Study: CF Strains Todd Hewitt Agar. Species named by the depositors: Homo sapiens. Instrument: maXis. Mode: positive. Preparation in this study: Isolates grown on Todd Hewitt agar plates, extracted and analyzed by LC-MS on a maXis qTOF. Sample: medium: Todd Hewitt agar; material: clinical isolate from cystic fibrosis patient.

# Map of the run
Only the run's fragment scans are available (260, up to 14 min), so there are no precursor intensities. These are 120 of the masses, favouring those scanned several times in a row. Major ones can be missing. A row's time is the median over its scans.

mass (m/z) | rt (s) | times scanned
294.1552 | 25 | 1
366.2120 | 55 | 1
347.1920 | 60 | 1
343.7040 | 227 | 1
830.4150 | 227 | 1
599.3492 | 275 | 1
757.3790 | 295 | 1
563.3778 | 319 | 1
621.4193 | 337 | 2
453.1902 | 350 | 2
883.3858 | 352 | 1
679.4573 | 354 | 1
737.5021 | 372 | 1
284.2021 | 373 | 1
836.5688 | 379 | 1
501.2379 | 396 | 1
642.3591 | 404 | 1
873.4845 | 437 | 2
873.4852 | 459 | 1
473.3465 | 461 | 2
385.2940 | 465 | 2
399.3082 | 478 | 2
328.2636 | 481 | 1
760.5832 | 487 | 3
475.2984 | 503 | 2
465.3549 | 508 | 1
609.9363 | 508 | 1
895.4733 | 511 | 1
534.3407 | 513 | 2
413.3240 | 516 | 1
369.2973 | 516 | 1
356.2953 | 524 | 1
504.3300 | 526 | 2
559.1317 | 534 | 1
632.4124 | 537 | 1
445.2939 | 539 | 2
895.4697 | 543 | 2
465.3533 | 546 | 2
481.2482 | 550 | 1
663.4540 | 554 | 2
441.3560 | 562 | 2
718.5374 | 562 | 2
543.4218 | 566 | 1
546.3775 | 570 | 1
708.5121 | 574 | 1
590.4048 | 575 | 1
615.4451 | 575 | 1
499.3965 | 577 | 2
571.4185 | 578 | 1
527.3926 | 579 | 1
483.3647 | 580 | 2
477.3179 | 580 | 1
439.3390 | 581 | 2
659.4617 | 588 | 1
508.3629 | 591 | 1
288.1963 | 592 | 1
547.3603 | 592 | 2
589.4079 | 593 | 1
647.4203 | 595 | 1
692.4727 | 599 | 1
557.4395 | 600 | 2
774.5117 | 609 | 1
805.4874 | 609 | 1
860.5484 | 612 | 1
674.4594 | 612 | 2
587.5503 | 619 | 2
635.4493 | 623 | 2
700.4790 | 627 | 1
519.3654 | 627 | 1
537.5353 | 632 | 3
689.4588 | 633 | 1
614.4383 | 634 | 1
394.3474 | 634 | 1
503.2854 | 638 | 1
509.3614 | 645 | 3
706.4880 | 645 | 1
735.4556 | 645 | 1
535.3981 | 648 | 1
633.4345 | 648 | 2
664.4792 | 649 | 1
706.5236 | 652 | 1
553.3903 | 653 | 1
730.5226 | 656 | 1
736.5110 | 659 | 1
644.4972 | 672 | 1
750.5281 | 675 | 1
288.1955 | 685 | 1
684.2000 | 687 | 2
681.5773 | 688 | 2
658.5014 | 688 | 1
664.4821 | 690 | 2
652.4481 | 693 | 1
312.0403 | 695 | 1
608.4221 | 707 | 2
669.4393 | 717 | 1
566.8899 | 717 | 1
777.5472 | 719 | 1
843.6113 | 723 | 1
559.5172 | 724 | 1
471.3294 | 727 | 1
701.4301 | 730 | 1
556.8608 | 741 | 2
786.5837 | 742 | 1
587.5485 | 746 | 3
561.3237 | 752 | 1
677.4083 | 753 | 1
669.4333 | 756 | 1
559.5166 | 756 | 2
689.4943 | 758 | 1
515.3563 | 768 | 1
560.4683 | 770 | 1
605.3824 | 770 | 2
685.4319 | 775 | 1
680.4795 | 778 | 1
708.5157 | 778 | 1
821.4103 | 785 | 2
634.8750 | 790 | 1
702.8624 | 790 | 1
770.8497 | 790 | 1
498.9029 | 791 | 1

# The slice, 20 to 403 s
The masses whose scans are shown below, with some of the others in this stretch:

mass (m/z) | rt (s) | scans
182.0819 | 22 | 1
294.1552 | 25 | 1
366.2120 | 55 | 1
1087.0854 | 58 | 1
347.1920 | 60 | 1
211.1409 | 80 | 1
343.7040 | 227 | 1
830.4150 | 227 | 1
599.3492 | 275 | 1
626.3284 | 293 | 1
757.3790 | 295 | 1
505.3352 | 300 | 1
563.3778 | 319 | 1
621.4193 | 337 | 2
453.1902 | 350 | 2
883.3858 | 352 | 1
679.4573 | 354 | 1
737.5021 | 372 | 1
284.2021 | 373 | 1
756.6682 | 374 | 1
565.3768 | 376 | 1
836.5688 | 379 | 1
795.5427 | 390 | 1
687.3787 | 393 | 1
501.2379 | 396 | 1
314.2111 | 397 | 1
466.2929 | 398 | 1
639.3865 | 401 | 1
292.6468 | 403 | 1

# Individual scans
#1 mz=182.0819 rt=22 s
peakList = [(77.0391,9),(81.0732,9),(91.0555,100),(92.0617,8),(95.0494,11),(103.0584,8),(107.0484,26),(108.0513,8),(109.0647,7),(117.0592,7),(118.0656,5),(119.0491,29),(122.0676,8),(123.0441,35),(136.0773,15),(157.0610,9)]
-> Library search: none. No confident formula. Mass differences fit C2H5NO2 to 107.0484. Low-mass fragments fit 118.0656 C8H8N+, 77.0391 C6H5+.

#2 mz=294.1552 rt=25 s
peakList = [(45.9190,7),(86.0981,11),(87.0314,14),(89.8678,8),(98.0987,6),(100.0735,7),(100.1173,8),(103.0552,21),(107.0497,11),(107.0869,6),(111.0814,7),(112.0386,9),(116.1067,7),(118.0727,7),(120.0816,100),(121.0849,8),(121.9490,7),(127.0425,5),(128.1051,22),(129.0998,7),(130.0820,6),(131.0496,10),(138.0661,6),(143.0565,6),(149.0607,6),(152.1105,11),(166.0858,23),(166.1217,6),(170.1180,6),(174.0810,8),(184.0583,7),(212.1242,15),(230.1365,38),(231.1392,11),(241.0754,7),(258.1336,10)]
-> Likely formula C12H23NO7 ([M+H]+, ion C12H24NO7+). This scan alone may not settle the call. (p = 0.85).
Possible structures for C12H23NO7 [M+H]+ (probability):
  0.35 CC(C)(C)C(N)C(=O)OCC(=O)C(O)C(O)C(O)CO
  0.65 not listed
Peak formulas, by exact mass:
  103.0552 C8H7+
  107.0497 C7H7O+
  111.0814 C7H11O+ (C5H13NO6 lost)
  112.0386 C5H6NO2+
  116.1067 C6H14NO+ (C6H10O6 lost)
  120.0816 C8H10N+
  131.0496 C9H7O+
  166.0858 C9H12NO2+
  166.1217 C10H16NO+
  170.1180 C9H16NO2+ (C3H8O5 lost)
  230.1365 C11H20NO4+ (CH2O2 + H2O lost)
  258.1336 C12H20NO5+ (2 H2O lost)

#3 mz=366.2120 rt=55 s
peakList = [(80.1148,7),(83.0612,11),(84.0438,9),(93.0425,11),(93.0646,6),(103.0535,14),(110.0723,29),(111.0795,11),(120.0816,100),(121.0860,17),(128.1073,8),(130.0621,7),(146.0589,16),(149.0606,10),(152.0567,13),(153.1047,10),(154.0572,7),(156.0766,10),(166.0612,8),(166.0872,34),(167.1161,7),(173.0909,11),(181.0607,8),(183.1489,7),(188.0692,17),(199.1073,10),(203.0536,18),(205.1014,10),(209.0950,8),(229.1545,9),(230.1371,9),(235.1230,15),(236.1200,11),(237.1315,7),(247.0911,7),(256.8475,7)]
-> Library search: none. No confident formula. Low-mass fragments fit 128.1073 C7H14NO+, 120.0816 C8H10N+, 84.0438 C4H6NO+, 83.0612 C4H7N2+. Possible markers: 120.0816 (phenylalanine immonium).

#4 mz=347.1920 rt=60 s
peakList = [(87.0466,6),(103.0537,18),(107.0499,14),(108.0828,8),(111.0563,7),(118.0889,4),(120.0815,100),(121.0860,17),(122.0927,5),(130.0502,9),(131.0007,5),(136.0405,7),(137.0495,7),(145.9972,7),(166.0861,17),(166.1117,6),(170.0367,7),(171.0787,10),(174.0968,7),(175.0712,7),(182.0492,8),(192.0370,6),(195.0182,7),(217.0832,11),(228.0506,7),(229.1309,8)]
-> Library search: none. No confident formula. Low-mass fragments fit 120.0815 C8H10N+, 111.0563 C5H7N2O+, 107.0499 C7H7O+, 103.0537 C8H7+. Possible markers: 120.0815 (phenylalanine immonium).

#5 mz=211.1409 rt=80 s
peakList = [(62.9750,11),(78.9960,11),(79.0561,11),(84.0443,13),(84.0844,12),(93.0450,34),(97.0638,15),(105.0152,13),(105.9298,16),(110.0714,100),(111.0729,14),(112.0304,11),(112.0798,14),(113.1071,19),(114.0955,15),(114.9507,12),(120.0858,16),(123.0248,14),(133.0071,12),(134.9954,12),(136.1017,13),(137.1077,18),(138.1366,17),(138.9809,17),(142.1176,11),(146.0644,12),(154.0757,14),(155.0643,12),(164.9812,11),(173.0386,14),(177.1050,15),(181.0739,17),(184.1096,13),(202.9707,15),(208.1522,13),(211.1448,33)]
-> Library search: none. No confident formula. Low-mass fragments fit 113.1071 C6H13N2+.

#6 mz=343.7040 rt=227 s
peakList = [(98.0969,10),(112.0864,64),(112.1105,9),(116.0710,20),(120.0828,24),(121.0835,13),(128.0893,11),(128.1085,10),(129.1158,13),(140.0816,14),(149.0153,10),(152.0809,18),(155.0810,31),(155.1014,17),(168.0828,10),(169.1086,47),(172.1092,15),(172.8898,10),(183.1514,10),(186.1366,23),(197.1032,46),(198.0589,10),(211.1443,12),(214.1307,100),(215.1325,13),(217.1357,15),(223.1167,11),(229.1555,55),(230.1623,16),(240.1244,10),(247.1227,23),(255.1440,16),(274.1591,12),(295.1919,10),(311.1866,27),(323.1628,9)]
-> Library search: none. No confident formula. Low-mass fragments fit 116.0710 C5H10NO2+, 112.1105 C7H14N+, 98.0969 C6H12N+.

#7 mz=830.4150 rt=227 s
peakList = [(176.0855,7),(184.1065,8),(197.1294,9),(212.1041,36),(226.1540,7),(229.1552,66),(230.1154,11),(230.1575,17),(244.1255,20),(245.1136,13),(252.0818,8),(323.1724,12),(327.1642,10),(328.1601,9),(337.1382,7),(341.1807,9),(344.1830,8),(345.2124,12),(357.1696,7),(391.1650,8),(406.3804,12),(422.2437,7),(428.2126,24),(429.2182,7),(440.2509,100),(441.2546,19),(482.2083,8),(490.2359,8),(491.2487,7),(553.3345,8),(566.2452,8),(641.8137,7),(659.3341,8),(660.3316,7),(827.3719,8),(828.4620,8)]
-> Likely formula C36H59N7O15 ([M+H]+, ion C36H60N7O15+). This scan alone may not settle the call. (p = 0.76).
Peak formulas, by exact mass:
  184.1065 C8H14N3O2+
  197.1294 C10H17N2O2+
  226.1540 C11H20N3O2+
  229.1552 C11H21N2O3+
  244.1255 C5H18N5O6+
  345.2124 C15H29N4O5+
  406.3804 C25H48N3O+

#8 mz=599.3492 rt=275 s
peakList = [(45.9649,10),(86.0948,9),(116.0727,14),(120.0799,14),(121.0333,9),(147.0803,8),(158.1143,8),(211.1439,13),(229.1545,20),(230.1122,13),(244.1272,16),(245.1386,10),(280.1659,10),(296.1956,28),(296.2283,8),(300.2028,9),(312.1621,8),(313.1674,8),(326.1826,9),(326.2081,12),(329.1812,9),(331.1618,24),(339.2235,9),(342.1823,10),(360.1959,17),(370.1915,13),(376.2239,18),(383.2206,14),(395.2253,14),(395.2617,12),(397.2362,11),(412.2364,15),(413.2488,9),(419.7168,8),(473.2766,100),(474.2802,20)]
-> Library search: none. No confident formula. Low-mass fragments fit 86.0948 C5H12N+.

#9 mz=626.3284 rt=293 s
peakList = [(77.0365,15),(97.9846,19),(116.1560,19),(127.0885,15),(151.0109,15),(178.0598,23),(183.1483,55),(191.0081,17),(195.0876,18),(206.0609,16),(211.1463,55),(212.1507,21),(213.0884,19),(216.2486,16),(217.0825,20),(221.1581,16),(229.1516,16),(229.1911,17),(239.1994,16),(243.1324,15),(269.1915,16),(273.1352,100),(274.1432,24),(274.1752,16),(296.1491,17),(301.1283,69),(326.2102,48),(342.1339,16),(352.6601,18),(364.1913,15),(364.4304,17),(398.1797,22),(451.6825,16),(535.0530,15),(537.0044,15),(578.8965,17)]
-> Likely formula C31H43N7O7 ([M+H]+, ion C31H44N7O7+). This scan alone may not settle the call. (p = 0.79).
Peak formulas, by exact mass:
  178.0598 C8H8N3O2+
  183.1483 C10H19N2O+
  195.0876 C8H11N4O2+
  211.1463 C16H19+
  213.0884 C10H9N6+
  229.1911 C12H25N2O2+
  239.1994 C15H27O2+
  243.1324 C11H19N2O4+
  269.1915 C8H25N6O4+
  274.1432 C16H20NO3+

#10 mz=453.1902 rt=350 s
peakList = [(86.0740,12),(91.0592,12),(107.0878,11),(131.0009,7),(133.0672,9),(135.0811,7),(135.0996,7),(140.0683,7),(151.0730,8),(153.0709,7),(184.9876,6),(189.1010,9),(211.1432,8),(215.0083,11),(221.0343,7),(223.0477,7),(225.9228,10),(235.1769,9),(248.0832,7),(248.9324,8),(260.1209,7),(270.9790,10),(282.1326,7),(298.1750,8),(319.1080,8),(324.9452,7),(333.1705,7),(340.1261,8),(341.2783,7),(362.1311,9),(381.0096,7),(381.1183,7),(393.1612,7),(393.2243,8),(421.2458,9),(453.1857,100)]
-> Ion formula probably C24H30NaO7+. This ion alone may not settle the call.

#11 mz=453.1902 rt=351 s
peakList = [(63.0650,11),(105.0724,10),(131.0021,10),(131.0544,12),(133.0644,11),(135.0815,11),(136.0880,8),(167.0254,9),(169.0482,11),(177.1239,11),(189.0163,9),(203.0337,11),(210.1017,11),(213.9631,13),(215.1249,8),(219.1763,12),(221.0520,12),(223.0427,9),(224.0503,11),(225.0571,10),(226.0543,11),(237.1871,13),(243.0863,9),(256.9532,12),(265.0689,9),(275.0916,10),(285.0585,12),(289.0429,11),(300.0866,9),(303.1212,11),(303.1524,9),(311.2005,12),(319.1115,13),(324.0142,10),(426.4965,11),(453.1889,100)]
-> Ion formula probably C24H30NaO7+. This ion alone may not settle the call.

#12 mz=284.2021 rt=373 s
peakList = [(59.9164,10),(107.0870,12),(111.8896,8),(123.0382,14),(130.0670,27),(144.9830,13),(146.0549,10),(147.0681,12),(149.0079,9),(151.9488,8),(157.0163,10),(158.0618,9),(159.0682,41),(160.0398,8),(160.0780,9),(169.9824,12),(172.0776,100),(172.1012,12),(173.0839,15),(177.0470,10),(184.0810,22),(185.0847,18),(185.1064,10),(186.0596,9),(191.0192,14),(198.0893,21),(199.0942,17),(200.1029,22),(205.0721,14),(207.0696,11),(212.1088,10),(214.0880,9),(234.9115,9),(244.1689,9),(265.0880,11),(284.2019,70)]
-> Ion formula C19H26NO+; adduct and structure open. This scan alone may not settle the call. Much of the strong signal is not assigned to this ion.

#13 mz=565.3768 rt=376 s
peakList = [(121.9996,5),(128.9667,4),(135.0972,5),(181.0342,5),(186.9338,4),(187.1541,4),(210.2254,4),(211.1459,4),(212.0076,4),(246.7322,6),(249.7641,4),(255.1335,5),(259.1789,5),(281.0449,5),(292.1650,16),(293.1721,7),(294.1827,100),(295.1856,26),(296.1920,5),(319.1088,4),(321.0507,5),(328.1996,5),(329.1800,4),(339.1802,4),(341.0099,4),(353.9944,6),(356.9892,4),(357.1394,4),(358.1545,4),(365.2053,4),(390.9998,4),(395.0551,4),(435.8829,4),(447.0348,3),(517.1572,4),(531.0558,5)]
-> Ion formula probably C36H50N2NaO2+. This ion alone may not settle the call. (p = 0.81).
Peak formulas, by exact mass:
  255.1335 C15H20NaO2+
  292.1650 C18H23NNaO+

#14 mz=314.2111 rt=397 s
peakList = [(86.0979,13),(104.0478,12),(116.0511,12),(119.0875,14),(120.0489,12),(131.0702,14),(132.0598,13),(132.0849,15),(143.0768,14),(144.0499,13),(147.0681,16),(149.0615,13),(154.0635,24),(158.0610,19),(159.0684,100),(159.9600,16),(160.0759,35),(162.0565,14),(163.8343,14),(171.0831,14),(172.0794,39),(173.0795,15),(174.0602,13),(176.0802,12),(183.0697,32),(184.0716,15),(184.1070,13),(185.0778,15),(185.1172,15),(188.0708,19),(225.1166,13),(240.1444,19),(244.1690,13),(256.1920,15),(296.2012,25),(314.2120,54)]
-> Likely formula C20H27NO2 ([M+H]+, ion C20H28NO2+). Much of the strong signal is not assigned to this ion.

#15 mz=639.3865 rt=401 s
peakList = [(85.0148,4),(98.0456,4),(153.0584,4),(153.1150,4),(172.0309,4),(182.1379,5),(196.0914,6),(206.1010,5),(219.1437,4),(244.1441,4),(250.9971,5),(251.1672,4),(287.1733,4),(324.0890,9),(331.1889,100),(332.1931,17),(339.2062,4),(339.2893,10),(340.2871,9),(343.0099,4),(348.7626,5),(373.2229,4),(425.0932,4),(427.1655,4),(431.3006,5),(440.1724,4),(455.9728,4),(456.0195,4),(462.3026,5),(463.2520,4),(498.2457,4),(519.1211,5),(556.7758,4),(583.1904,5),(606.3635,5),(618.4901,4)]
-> Ion formula probably C36H56NaO8+. (p = 0.87).
Peak formulas, by exact mass:
  339.2893 C21H39O3+
  373.2229 C19H33O7+
  431.3006 C23H43O7+

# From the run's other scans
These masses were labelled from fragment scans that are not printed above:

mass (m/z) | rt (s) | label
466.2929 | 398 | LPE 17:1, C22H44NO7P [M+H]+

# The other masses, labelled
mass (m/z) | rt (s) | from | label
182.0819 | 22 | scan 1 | unknown
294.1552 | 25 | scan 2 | probably C12H23NO7 [M+H]+
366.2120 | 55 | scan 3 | unknown
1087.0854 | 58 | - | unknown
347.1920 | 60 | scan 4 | unknown
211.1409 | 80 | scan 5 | unknown
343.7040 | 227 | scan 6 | unknown
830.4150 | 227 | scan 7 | probably C36H59N7O15 [M+H]+
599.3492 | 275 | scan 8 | unknown
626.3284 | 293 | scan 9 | probably C31H43N7O7 [M+H]+
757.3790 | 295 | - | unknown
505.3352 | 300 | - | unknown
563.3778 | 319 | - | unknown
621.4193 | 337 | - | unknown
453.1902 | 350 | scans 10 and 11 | tentatively C24H30NaO7+
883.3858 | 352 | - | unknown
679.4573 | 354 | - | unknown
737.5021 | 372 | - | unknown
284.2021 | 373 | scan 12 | probably C19H26NO+ (the spectrum may be mixed)
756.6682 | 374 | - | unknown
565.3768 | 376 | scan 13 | tentatively C36H50N2NaO2+
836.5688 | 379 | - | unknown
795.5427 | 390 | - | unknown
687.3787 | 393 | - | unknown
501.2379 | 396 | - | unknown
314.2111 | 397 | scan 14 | probably C20H27NO2 [M+H]+ (the spectrum may be mixed)
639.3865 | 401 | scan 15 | tentatively C36H56NaO8+
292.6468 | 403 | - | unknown